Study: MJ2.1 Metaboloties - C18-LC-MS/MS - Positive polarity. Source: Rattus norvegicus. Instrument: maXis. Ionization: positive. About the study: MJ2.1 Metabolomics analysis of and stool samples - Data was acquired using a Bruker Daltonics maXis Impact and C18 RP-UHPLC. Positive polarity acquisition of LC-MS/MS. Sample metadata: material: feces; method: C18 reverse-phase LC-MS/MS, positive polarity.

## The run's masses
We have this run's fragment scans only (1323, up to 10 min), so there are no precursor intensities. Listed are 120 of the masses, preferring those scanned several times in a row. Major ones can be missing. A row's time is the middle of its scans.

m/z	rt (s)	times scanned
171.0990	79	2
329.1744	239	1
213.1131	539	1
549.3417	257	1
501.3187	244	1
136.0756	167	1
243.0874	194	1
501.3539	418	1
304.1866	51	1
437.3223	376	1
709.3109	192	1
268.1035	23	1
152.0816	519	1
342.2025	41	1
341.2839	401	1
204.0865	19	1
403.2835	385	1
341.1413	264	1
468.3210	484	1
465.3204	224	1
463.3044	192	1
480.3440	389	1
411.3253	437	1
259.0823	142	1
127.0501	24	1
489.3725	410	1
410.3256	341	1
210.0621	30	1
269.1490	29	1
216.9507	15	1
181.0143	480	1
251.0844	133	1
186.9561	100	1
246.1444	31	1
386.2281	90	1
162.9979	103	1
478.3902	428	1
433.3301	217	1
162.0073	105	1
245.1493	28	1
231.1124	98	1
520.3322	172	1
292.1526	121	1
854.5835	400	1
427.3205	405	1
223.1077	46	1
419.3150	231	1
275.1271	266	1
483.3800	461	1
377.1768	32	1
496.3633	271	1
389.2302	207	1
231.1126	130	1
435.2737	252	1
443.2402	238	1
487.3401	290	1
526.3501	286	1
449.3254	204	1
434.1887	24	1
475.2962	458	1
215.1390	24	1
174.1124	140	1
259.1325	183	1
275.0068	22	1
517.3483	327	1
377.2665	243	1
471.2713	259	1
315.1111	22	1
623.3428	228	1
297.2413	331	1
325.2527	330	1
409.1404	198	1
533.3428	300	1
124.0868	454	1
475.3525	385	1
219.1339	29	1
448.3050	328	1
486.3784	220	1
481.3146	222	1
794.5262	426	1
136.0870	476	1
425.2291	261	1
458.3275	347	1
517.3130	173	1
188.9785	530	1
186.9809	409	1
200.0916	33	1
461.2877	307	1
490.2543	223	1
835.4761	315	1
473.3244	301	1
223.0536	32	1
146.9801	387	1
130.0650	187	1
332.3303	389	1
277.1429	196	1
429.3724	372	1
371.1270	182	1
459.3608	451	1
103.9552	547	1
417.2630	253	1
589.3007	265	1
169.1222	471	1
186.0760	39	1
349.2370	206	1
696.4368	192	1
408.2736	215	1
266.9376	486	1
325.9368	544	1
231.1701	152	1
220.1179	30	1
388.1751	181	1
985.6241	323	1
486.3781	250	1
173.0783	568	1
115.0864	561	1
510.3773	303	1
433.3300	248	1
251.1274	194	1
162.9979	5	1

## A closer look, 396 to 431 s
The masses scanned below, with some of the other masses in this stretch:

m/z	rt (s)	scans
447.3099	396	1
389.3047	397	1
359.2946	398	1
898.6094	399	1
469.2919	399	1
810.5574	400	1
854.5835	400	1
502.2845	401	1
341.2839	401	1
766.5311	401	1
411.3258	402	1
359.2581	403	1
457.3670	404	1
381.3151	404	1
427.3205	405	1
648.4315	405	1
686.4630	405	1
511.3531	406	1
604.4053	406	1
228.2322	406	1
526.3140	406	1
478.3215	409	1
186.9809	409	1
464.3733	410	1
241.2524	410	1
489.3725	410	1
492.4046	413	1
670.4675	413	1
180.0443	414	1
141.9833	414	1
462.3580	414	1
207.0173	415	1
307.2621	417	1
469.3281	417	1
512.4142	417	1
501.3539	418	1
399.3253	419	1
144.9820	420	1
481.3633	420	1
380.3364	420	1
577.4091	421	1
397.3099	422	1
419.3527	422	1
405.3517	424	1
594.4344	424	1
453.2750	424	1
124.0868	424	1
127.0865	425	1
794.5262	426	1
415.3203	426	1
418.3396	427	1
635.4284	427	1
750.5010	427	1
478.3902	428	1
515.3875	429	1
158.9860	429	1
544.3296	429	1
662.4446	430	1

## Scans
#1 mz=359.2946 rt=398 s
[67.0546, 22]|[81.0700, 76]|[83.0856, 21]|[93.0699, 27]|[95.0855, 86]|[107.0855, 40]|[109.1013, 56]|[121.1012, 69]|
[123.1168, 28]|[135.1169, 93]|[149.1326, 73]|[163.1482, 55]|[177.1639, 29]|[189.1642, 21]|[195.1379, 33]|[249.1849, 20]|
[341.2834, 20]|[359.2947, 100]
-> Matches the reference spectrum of Lithocholic acid. Formula C24H40O3, ion [M+H-H2O]+, structure C1CC2CC(O)CCC2(C)C2CCC3(C)C(C(C)CCC(=O)O)CCC3C12.
Peak formulas, by exact mass:
- 359.2947 = C24H39O2+ (precursor)
- 341.2834 = C24H37O+ (H2O lost)
- 249.1849 = C16H25O2+ (C8H14 lost)
- 195.1379 = C12H19O2+ (C12H20 lost)
- 189.1642 = C14H21+ (C10H18O2 lost)
- 177.1639 = C13H21+ (C11H18O2 lost)
- 163.1482 = C12H19+ (C12H20O2 lost)
- 149.1326 = C11H17+
- 135.1169 = C10H15+
- 123.1168 = C9H15+
- 121.1012 = C9H13+
- 109.1013 = C8H13+
- 107.0855 = C8H11+
- 95.0855 = C7H11+
- 93.0699 = C7H9+
- 83.0856 = C6H11+
- 81.0700 = C6H9+
- 67.0546 = C5H7+

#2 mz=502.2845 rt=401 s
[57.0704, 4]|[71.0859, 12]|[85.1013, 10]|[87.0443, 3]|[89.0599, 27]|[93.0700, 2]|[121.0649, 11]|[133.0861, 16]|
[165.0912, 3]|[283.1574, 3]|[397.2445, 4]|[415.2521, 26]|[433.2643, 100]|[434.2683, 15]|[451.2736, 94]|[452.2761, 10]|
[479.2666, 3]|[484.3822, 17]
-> Fragments with one fitting formula: 133.0861 C6H13O3+, 121.0649 C8H9O+, 89.0599 C4H9O2+, 85.1013 C6H13+, 71.0859 C5H11+.

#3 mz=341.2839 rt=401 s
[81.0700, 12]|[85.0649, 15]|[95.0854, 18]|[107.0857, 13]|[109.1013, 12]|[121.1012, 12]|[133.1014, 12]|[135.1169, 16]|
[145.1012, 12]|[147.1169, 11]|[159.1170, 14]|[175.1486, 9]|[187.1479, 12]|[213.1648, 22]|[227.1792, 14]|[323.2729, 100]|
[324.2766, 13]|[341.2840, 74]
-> Comes out with scan 1, and together they fit one molecule, C24H40O3, as [M+H-H2O]+ there and [M+H-2H2O]+ here. The ion is then C24H37O+.
Peak formulas, by exact mass:
- 341.2840 = C24H37O+ (precursor)
- 323.2729 = C24H35+ (H2O lost)
- 227.1792 = C17H23+ (C7H14O lost)
- 187.1479 = C14H19+ (C10H18O lost)
- 175.1486 = C13H19+ (C11H18O lost)
- 159.1170 = C12H15+ (C12H22O lost)
- 147.1169 = C11H15+ (C13H22O lost)
- 145.1012 = C11H13+ (C13H24O lost)
- 135.1169 = C10H15+
- 133.1014 = C10H13+
- 121.1012 = C9H13+
- 109.1013 = C8H13+
- 107.0857 = C8H11+
- 95.0854 = C7H11+
- 85.0649 = C5H9O+
- 81.0700 = C6H9+

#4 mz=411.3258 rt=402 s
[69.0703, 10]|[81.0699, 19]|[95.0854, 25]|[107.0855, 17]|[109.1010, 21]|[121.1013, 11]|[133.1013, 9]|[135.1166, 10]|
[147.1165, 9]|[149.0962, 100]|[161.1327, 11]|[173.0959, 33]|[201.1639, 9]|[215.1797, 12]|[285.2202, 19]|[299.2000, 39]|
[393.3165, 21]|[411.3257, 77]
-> Ion formula C28H43O2+; adduct and structure open. (p = 0.99).
Peak formulas, by exact mass:
- 411.3257 = C28H43O2+ (precursor)
- 393.3165 = C28H41O+ (H2O lost)
- 299.2000 = C20H27O2+ (C8H16 lost)
- 285.2202 = C20H29O+ (C8H14O lost)
- 215.1797 = C16H23+ (C12H20O2 lost)
- 201.1639 = C15H21+
- 173.0959 = C12H13O+
- 161.1327 = C12H17+
- 149.0962 = C10H13O+
- 147.1165 = C11H15+
- 135.1166 = C10H15+
- 133.1013 = C10H13+
- 121.1013 = C9H13+
- 109.1010 = C8H13+
- 107.0855 = C8H11+
- 95.0854 = C7H11+
- 81.0699 = C6H9+
- 69.0703 = C5H9+

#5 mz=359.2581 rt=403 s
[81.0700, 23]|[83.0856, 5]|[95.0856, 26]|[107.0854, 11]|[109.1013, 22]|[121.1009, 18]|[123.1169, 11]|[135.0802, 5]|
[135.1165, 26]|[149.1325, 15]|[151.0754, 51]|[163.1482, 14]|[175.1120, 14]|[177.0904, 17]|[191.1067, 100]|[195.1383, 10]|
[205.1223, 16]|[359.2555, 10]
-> Ion formula C23H35O3+; adduct and structure open. (p = 1.00).
Peak formulas, by exact mass:
- 359.2555 = C23H35O3+ (precursor)
- 205.1223 = C13H17O2+ (C10H18O lost)
- 195.1383 = C12H19O2+ (C11H16O lost)
- 191.1067 = C12H15O2+ (C11H20O lost)
- 177.0904 = C11H13O2+ (C12H22O lost)
- 175.1120 = C12H15O+ (C11H20O2 lost)
- 163.1482 = C12H19+ (C11H16O3 lost)
- 151.0754 = C9H11O2+
- 149.1325 = C11H17+
- 135.1165 = C10H15+
- 135.0802 = C9H11O+
- 123.1169 = C9H15+
- 121.1009 = C9H13+
- 109.1013 = C8H13+
- 107.0854 = C8H11+
- 95.0856 = C7H11+
- 83.0856 = C6H11+
- 81.0700 = C6H9+

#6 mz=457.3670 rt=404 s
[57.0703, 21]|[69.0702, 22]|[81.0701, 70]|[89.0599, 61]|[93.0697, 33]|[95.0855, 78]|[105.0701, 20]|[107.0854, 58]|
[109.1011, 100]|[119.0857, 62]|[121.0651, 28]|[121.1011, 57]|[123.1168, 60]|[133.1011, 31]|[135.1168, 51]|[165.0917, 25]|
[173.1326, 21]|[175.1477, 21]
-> Ion formula C30H49O3+; adduct and structure open. (p = 1.00).
Peak formulas, by exact mass:
- 175.1477 = C13H19+
- 173.1326 = C13H17+
- 165.0917 = C10H13O2+
- 135.1168 = C10H15+
- 133.1011 = C10H13+
- 123.1168 = C9H15+
- 121.1011 = C9H13+
- 121.0651 = C8H9O+
- 119.0857 = C9H11+
- 109.1011 = C8H13+
- 107.0854 = C8H11+
- 105.0701 = C8H9+
- 95.0855 = C7H11+
- 93.0697 = C7H9+
- 81.0701 = C6H9+
- 69.0702 = C5H9+
- 57.0703 = C4H9+

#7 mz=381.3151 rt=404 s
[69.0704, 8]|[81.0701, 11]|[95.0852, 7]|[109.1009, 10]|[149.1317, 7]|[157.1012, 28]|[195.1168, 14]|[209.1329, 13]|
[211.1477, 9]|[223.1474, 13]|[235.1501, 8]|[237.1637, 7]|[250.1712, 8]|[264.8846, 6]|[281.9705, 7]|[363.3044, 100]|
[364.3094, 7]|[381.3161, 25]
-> Ion formula C27H41O+; adduct and structure open. (p = 0.99).
Peak formulas, by exact mass:
- 381.3161 = C27H41O+ (precursor)
- 363.3044 = C27H39+ (H2O lost)
- 237.1637 = C18H21+ (C9H20O lost)
- 223.1474 = C17H19+ (C10H22O lost)
- 211.1477 = C16H19+ (C11H22O lost)
- 209.1329 = C16H17+ (C11H24O lost)
- 195.1168 = C15H15+ (C12H26O lost)
- 157.1012 = C12H13+
- 149.1317 = C11H17+
- 109.1009 = C8H13+
- 95.0852 = C7H11+
- 81.0701 = C6H9+
- 69.0704 = C5H9+

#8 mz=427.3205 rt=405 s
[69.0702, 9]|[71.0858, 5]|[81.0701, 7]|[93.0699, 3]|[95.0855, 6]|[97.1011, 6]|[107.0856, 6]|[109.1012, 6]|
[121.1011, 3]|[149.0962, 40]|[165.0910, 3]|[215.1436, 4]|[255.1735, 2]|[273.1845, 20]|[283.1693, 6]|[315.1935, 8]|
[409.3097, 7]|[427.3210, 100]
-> Best ion formula, uncertain: C28H43O3+. (p = 0.88).
Peak formulas, by exact mass:
- 427.3210 = C28H43O3+ (precursor)
- 409.3097 = C28H41O2+ (H2O lost)
- 283.1693 = C19H23O2+ (C9H20O lost)
- 273.1845 = C18H25O2+ (C10H18O lost)
- 255.1735 = C18H23O+ (C10H20O2 lost)
- 215.1436 = C15H19O+
- 165.0910 = C10H13O2+
- 149.0962 = C10H13O+
- 121.1011 = C9H13+
- 109.1012 = C8H13+
- 107.0856 = C8H11+
- 97.1011 = C7H13+
- 95.0855 = C7H11+
- 93.0699 = C7H9+
- 81.0701 = C6H9+
- 71.0858 = C5H11+
- 69.0702 = C5H9+

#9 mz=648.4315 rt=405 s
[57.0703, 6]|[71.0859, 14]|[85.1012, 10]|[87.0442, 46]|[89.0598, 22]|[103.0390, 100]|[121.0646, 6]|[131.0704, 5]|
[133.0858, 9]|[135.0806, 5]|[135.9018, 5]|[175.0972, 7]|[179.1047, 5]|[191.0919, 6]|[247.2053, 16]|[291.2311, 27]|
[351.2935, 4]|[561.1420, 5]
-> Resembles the [M+NH4]+ spectrum of Nonoxynol-9 (CCCCCCCCCc1ccc(OCCOCCOCCOCCOCCOCCOCCOCCOCCO)cc1, m/z 634.4525); the precursor differs by +O -H2. Formula C33H58O11, [M+NH4]+. Treat the relationship as a lead only.
Peak formulas, by exact mass:
- 291.2311 = C19H31O2+
- 247.2053 = C17H27O+
- 191.0919 = C8H15O5+
- 175.0972 = C8H15O4+
- 135.0806 = C9H11O+
- 133.0858 = C6H13O3+
- 131.0704 = C6H11O3+
- 121.0646 = C8H9O+
- 103.0390 = C4H7O3+
- 89.0598 = C4H9O2+
- 87.0442 = C4H7O2+
- 85.1012 = C6H13+
- 71.0859 = C5H11+
- 57.0703 = C4H9+

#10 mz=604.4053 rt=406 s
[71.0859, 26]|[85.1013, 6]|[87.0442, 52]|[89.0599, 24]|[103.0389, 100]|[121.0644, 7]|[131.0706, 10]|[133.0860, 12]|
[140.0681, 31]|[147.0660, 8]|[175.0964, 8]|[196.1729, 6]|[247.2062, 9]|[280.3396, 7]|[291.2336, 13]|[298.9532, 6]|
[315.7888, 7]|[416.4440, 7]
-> Likely formula C31H54O10 ([M+NH4]+, ion C31H58NO10+). (p = 0.98).
Peak formulas, by exact mass:
- 247.2062 = C17H27O+
- 175.0964 = C8H15O4+
- 147.0660 = C6H11O4+
- 133.0860 = C6H13O3+
- 131.0706 = C6H11O3+
- 121.0644 = C8H9O+
- 103.0389 = C4H7O3+
- 89.0599 = C4H9O2+
- 87.0442 = C4H7O2+
- 85.1013 = C6H13+
- 71.0859 = C5H11+
Ranked candidates for C31H54O10 [M+NH4]+:
- 0.50 CCCCCCCCCc1ccc(OCCOCCOCCOCCOCCOCCOCCOCC(=O)O)cc1
- 0.07 CCC(C)CCC(CC)c1ccc(OCCOCCOCCOCCOCCOCCOCCOCC(=O)O)cc1
- 0.43 something else

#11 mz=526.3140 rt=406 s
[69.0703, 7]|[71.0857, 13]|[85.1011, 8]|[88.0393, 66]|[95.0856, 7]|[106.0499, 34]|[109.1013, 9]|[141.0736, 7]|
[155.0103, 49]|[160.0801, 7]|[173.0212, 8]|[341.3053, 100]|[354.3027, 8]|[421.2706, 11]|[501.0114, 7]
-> A weak lead: LPS 18:0, C24H48NO9P, [M+H]+. (p = 0.67).
Peak formulas, by exact mass:
- 421.2706 = C21H42O6P+ (C3H7NO3 lost)
- 341.3053 = C21H41O3+ (C3H8NO6P lost)
- 173.0212 = C3H10O6P+
- 155.0103 = C3H8O5P+
- 109.1013 = C8H13+
- 106.0499 = C3H8NO3+
- 95.0856 = C7H11+
- 88.0393 = C3H6NO2+
- 85.1011 = C6H13+
- 71.0857 = C5H11+
- 69.0703 = C5H9+

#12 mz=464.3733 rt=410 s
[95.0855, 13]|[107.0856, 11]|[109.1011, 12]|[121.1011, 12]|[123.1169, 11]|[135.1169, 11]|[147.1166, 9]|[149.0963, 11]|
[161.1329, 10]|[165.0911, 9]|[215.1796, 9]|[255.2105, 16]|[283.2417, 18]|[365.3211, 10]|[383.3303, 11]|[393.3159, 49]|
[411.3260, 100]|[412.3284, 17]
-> Level 3: related to the [M+NH4]+ ion of ChenoDeoxyCholic acid, CC(CCC(=O)O)C1CCC2C3C(O)CC4CC(O)CCC4(C)C3CCC12C, with +C4H6 (+54.0470 Da). So [M+NH4]+ of C28H46O4. The formula is firmer than the structure.
Peak formulas, by exact mass:
- 411.3260 = C28H43O2+ (2 H2O + NH3 lost)
- 393.3159 = C28H41O+
- 255.2105 = C19H27+
- 215.1796 = C16H23+
- 161.1329 = C12H17+
- 147.1166 = C11H15+
- 135.1169 = C10H15+
- 123.1169 = C9H15+
- 121.1011 = C9H13+
- 109.1011 = C8H13+
- 107.0856 = C8H11+
- 95.0855 = C7H11+

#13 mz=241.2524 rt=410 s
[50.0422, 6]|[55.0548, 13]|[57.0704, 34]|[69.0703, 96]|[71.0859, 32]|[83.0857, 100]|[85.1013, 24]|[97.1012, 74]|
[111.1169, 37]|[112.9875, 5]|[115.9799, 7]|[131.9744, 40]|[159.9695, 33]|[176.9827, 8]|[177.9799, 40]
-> Ion formula C16H33O+; adduct and structure open. (p = 1.00).
Peak formulas, by exact mass:
- 111.1169 = C8H15+ (C8H18O lost)
- 97.1012 = C7H13+ (C9H20O lost)
- 85.1013 = C6H13+ (C10H20O lost)
- 83.0857 = C6H11+ (C10H22O lost)
- 71.0859 = C5H11+ (C11H22O lost)
- 69.0703 = C5H9+ (C11H24O lost)
- 57.0704 = C4H9+ (C12H24O lost)
- 55.0548 = C4H7+ (C12H26O lost)

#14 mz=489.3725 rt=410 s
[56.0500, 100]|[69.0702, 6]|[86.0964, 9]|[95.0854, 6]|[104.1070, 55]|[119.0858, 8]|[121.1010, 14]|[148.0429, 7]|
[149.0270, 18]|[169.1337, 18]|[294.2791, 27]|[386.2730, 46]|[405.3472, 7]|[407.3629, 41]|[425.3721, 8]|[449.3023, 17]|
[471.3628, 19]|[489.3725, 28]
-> Best ion formula, uncertain: C26H53N2O4S+. (p = 0.56).
Peak formulas, by exact mass:
- 489.3725 = C26H53N2O4S+ (precursor)
- 471.3628 = C26H51N2O3S+ (H2O lost)
- 425.3721 = C25H49N2O3+ (CH4OS lost)
- 407.3629 = C25H47N2O2+
- 405.3472 = C25H45N2O2+
- 386.2730 = C21H40NO3S+ (C5H13NO lost)
- 294.2791 = C19H36NO+ (C7H17NO3S lost)
- 169.1337 = C9H17N2O+
- 149.0270 = C5H9O3S+
- 148.0429 = C5H10NO2S+
- 121.1010 = C9H13+
- 119.0858 = C9H11+
- 104.1070 = C5H14NO+
- 95.0854 = C7H11+
- 86.0964 = C5H12N+
- 69.0702 = C5H9+
- 56.0500 = C3H6N+

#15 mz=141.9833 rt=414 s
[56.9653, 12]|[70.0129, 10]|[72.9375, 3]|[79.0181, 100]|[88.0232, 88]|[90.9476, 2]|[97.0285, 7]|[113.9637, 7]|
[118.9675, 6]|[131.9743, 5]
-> Fragments with one fitting formula: 79.0181 C5H3O+.

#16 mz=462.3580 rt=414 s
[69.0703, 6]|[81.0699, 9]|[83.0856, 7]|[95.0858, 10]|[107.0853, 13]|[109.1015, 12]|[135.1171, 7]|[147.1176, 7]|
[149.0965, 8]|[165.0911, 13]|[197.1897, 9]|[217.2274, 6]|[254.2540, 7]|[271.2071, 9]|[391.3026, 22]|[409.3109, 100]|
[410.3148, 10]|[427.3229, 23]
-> Likely formula C28H44O4 ([M+NH4]+, ion C28H48NO4+). (p = 0.97).
Peak formulas, by exact mass:
- 409.3109 = C28H41O2+ (2 H2O + NH3 lost)
- 197.1897 = C13H25O+
- 165.0911 = C10H13O2+
- 149.0965 = C10H13O+
- 147.1176 = C11H15+
- 135.1171 = C10H15+
- 109.1015 = C8H13+
- 107.0853 = C8H11+
- 95.0858 = C7H11+
- 83.0856 = C6H11+
- 81.0699 = C6H9+
- 69.0703 = C5H9+
Ranked candidates for C28H44O4 [M+NH4]+:
- 0.13 CC(CCCC(C)C1CCC2C3C(=O)C=C4CC(O)CCC4(C)C3CCC12C)CC(=O)O
- 0.87 something else

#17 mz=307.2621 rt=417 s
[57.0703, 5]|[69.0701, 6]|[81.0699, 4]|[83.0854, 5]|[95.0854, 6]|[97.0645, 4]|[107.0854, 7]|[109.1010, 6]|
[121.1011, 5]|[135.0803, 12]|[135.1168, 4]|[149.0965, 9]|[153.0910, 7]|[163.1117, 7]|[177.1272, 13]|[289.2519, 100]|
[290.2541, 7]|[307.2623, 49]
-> Ion formula C20H35O2+; adduct and structure open. (p = 0.99).
Peak formulas, by exact mass:
- 307.2623 = C20H35O2+ (precursor)
- 289.2519 = C20H33O+ (H2O lost)
- 177.1272 = C12H17O+ (C8H18O lost)
- 163.1117 = C11H15O+ (C9H20O lost)
- 153.0910 = C9H13O2+ (C11H22 lost)
- 149.0965 = C10H13O+ (C10H22O lost)
- 135.1168 = C10H15+ (C10H20O2 lost)
- 135.0803 = C9H11O+ (C11H24O lost)
- 121.1011 = C9H13+ (C11H22O2 lost)
- 109.1010 = C8H13+ (C12H22O2 lost)
- 107.0854 = C8H11+
- 97.0645 = C6H9O+
- 95.0854 = C7H11+
- 83.0854 = C6H11+
- 81.0699 = C6H9+
- 69.0701 = C5H9+
- 57.0703 = C4H9+

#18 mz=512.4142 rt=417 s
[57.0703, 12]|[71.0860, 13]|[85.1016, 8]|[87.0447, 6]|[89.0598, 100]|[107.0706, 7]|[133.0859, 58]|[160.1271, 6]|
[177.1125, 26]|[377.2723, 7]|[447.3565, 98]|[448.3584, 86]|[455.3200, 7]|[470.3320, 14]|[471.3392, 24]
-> Best ion formula, uncertain: C26H58NO8+. (p = 0.52).
Peak formulas, by exact mass:
- 177.1125 = C8H17O4+
- 133.0859 = C6H13O3+
- 107.0706 = C4H11O3+
- 89.0598 = C4H9O2+
- 87.0447 = C4H7O2+
- 85.1016 = C6H13+
- 71.0860 = C5H11+
- 57.0703 = C4H9+

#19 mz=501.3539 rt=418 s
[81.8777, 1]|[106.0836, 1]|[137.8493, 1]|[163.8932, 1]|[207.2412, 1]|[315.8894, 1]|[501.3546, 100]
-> Ion formula C29H50NaO5+; adduct and structure open. This ion alone may not settle the call.

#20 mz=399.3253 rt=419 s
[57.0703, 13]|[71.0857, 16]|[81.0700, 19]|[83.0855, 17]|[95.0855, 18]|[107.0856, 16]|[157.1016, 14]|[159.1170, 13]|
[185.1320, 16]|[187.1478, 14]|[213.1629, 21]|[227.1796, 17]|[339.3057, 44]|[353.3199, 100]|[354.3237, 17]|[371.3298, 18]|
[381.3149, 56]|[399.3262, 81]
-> Ion formula C27H43O2+; adduct and structure open. (p = 0.99).
Peak formulas, by exact mass:
- 399.3262 = C27H43O2+ (precursor)
- 381.3149 = C27H41O+ (H2O lost)
- 371.3298 = C26H43O+ (CO lost)
- 353.3199 = C26H41+ (CH2O2 lost)
- 339.3057 = C25H39+ (C2H4O2 lost)
- 227.1796 = C17H23+ (C10H20O2 lost)
- 213.1629 = C16H21+ (C11H22O2 lost)
- 187.1478 = C14H19+
- 185.1320 = C14H17+
- 159.1170 = C12H15+
- 157.1016 = C12H13+
- 107.0856 = C8H11+
- 95.0855 = C7H11+
- 83.0855 = C6H11+
- 81.0700 = C6H9+
- 71.0857 = C5H11+
- 57.0703 = C4H9+

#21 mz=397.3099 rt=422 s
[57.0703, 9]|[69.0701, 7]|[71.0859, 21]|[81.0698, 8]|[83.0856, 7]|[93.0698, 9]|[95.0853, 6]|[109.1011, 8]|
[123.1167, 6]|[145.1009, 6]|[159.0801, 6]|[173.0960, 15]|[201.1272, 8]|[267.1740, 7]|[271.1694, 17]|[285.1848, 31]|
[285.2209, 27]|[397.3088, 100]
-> Ion formula C27H41O2+; adduct and structure open. (p = 0.99).
Peak formulas, by exact mass:
- 397.3088 = C27H41O2+ (precursor)
- 285.2209 = C20H29O+ (C7H12O lost)
- 285.1848 = C19H25O2+ (C8H16 lost)
- 271.1694 = C18H23O2+ (C9H18 lost)
- 267.1740 = C19H23O+ (C8H18O lost)
- 201.1272 = C14H17O+ (C13H24O lost)
- 173.0960 = C12H13O+
- 159.0801 = C11H11O+
- 145.1009 = C11H13+
- 123.1167 = C9H15+
- 109.1011 = C8H13+
- 95.0853 = C7H11+
- 93.0698 = C7H9+
- 83.0856 = C6H11+
- 81.0698 = C6H9+
- 71.0859 = C5H11+
- 69.0701 = C5H9+
- 57.0703 = C4H9+

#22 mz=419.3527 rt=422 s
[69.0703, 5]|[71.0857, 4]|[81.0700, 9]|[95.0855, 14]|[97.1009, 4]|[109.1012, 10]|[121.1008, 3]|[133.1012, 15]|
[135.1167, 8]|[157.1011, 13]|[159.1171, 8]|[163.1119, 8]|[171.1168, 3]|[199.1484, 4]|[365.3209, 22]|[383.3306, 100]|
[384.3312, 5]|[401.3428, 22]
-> Likely formula C27H46O3 ([M+H]+, ion C27H47O3+). (p = 0.98).
Peak formulas, by exact mass:
- 401.3428 = C27H45O2+ (H2O lost)
- 383.3306 = C27H43O+ (2 H2O lost)
- 365.3209 = C27H41+ (3 H2O lost)
- 199.1484 = C15H19+
- 163.1119 = C11H15O+
- 159.1171 = C12H15+
- 157.1011 = C12H13+
- 135.1167 = C10H15+
- 133.1012 = C10H13+
- 109.1012 = C8H13+
- 95.0855 = C7H11+
- 81.0700 = C6H9+
- 69.0703 = C5H9+

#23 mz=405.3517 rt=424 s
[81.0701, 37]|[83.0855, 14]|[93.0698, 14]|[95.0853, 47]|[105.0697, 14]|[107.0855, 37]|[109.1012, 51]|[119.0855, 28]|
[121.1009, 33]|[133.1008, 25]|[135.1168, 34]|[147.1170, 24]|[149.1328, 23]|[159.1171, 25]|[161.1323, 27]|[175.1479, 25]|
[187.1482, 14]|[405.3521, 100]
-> Ion formula C30H45+; adduct and structure open. (p = 0.98).
Peak formulas, by exact mass:
- 405.3521 = C30H45+ (precursor)
- 187.1482 = C14H19+
- 175.1479 = C13H19+
- 161.1323 = C12H17+
- 159.1171 = C12H15+
- 149.1328 = C11H17+
- 147.1170 = C11H15+
- 135.1168 = C10H15+
- 133.1008 = C10H13+
- 121.1009 = C9H13+
- 119.0855 = C9H11+
- 109.1012 = C8H13+
- 107.0855 = C8H11+
- 105.0697 = C8H9+
- 95.0853 = C7H11+
- 93.0698 = C7H9+
- 83.0855 = C6H11+
- 81.0701 = C6H9+
Ranked candidates for C30H48O2 [M+H-2H2O]+:
- 0.11 Ganodermadiol, CC(=CCCC(C)C1CCC2(C)C3=CCC4C(C)(CCC(O)C4(C)C)C3=CCC12C)CO
- 0.89 something else

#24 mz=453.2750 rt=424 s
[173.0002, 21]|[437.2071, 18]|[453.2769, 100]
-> Best ion formula, uncertain: C27H42KO3+. This ion alone may not settle the call. (p = 0.52).
Peak formulas, by exact mass:
- 453.2769 = C27H42KO3+ (precursor)
- 173.0002 = C8H6KO2+

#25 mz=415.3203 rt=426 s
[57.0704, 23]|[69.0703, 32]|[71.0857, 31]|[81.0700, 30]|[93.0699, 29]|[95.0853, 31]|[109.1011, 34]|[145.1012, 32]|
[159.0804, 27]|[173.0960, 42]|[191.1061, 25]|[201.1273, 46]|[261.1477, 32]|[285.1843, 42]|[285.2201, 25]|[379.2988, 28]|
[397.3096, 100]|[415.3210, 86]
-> Ion formula C27H43O3+; adduct and structure open. (p = 1.00).
Peak formulas, by exact mass:
- 415.3210 = C27H43O3+ (precursor)
- 397.3096 = C27H41O2+ (H2O lost)
- 379.2988 = C27H39O+ (2 H2O lost)
- 285.2201 = C20H29O+ (C7H14O2 lost)
- 285.1843 = C19H25O2+ (C8H18O lost)
- 261.1477 = C16H21O3+ (C11H22 lost)
- 201.1273 = C14H17O+
- 191.1061 = C12H15O2+
- 173.0960 = C12H13O+
- 159.0804 = C11H11O+
- 145.1012 = C11H13+
- 109.1011 = C8H13+
- 95.0853 = C7H11+
- 93.0699 = C7H9+
- 81.0700 = C6H9+
- 71.0857 = C5H11+
- 69.0703 = C5H9+
- 57.0704 = C4H9+

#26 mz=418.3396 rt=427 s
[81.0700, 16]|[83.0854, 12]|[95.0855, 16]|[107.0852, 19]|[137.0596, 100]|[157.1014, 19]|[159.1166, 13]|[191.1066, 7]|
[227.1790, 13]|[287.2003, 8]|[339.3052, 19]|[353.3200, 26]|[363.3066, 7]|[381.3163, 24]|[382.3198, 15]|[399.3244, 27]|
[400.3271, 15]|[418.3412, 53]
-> Neutral losses: 2 H2O to 382.3198. Fragments with one fitting formula: 159.1166 C12H15+, 157.1014 C12H13+, 107.0852 C8H11+, 95.0855 C7H11+, 83.0854 C6H11+, 81.0700 C6H9+.

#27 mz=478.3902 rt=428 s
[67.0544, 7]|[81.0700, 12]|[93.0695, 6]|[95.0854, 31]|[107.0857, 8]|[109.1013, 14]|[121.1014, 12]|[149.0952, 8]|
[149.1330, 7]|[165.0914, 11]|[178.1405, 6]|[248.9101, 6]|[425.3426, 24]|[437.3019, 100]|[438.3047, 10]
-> Fragments with one fitting formula: 165.0914 C10H13O2+, 149.1330 C11H17+, 121.1014 C9H13+, 109.1013 C8H13+, 107.0857 C8H11+, 95.0854 C7H11+, 93.0695 C7H9+, 81.0700 C6H9+, 67.0544 C5H7+.

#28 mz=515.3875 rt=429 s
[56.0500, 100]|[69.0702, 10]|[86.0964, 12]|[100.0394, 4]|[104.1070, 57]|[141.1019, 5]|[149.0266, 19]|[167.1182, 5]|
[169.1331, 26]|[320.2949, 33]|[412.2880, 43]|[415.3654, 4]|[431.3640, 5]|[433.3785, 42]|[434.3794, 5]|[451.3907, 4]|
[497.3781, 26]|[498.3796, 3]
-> Likely formula C28H54N2O4S ([M+H]+, ion C28H55N2O4S+). (p = 0.70). Likely class: Carboxylic acids and derivatives.
Peak formulas, by exact mass:
- 497.3781 = C28H53N2O3S+ (H2O lost)
- 433.3785 = C27H49N2O2+
- 431.3640 = C27H47N2O2+
- 412.2880 = C23H42NO3S+ (C5H13NO lost)
- 320.2949 = C21H38NO+ (C7H17NO3S lost)
- 169.1331 = C9H17N2O+
- 167.1182 = C9H15N2O+
- 149.0266 = C5H9O3S+
- 141.1019 = C7H13N2O+
- 104.1070 = C5H14NO+
- 100.0394 = C4H6NO2+
- 86.0964 = C5H12N+
- 69.0702 = C5H9+
- 56.0500 = C3H6N+

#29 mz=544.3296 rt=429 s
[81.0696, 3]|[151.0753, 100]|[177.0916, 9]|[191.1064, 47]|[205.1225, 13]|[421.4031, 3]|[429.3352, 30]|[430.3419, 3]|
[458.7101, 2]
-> Likely formula C28H46O7S ([M+NH4]+, ion C28H50NO7S+). (p = 0.98).
Peak formulas, by exact mass:
- 205.1225 = C13H17O2+
- 191.1064 = C12H15O2+
- 177.0916 = C11H13O2+
- 151.0753 = C9H11O2+
Ranked candidates for C28H46O7S [M+NH4]+:
- 0.20 Cc1c(OS(=O)(=O)O)cc2c(c1C)OC(C)(CCCC(C)CCCC(C)CCCC(C)C(=O)O)CC2 (in silico)
- 0.03 Cc1c(OS(=O)(=O)O)cc2c(c1C)OC(C)(CCCCC(C)CCC(C)CCCC(C)C(=O)O)CC2
- 0.77 something else

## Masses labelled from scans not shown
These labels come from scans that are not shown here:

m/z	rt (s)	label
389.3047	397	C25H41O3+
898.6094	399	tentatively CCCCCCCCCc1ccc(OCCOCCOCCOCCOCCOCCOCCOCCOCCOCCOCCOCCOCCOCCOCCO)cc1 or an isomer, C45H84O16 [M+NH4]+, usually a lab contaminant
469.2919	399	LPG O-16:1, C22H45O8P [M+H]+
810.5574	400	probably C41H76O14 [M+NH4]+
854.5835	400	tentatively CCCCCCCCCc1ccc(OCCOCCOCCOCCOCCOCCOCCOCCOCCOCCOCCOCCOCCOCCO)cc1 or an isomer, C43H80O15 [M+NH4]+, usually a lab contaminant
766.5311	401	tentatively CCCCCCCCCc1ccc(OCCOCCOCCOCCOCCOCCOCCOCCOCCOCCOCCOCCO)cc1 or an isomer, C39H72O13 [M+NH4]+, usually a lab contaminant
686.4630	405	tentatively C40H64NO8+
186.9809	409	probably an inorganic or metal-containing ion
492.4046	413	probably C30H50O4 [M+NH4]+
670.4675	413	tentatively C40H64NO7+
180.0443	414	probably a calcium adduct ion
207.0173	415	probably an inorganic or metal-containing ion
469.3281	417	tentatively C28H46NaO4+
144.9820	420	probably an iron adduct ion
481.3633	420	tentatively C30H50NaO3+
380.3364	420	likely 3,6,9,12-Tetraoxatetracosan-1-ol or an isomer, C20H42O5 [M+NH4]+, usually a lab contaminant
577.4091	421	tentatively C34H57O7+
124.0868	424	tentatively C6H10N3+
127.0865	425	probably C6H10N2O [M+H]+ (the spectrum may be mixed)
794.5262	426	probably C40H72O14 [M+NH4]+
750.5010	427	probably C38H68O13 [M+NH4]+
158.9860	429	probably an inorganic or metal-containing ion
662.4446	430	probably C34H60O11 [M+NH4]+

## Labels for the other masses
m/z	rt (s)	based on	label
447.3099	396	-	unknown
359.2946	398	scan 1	putatively Lithocholic acid, C24H40O3 [M+H-H2O]+
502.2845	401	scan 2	unknown
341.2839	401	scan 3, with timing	probably [M+H-2H2O]+ of the molecule that gives 359.2946 (putatively Lithocholic acid)
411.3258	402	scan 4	C28H43O2+
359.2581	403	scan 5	C23H35O3+
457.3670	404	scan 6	C30H49O3+
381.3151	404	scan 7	C27H41O+
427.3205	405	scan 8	tentatively C28H43O3+
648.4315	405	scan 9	probably C33H58O11 [M+NH4]+
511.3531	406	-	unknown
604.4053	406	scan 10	probably C31H54O10 [M+NH4]+
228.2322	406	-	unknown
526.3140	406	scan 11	tentatively LPS 18:0, C24H48NO9P [M+H]+
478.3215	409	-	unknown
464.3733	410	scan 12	probably C28H46O4 [M+NH4]+
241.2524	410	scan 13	C16H33O+
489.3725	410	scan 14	tentatively C26H53N2O4S+
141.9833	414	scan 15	unknown
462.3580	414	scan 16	probably C28H44O4 [M+NH4]+
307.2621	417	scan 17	C20H35O2+
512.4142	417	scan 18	tentatively C26H58NO8+
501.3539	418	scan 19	probably C29H50NaO5+
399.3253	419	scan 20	C27H43O2+
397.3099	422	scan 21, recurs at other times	C27H41O2+ (perhaps background, or a peak's tail)
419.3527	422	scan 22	probably C27H46O3 [M+H]+
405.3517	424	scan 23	C30H45+
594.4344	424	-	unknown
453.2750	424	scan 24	tentatively C27H42KO3+
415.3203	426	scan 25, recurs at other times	C27H43O3+ (perhaps background, or a peak's tail)
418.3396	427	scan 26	unknown
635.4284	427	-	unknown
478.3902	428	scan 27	unknown
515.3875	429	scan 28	probably C28H54N2O4S [M+H]+
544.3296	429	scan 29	probably C28H46O7S [M+NH4]+

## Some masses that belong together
- At 398 s, 2 masses probably come from one molecule, putatively Lithocholic acid (C24H40O3): 359.2946 [M+H-H2O]+ and 341.2839 [M+H-2H2O]+.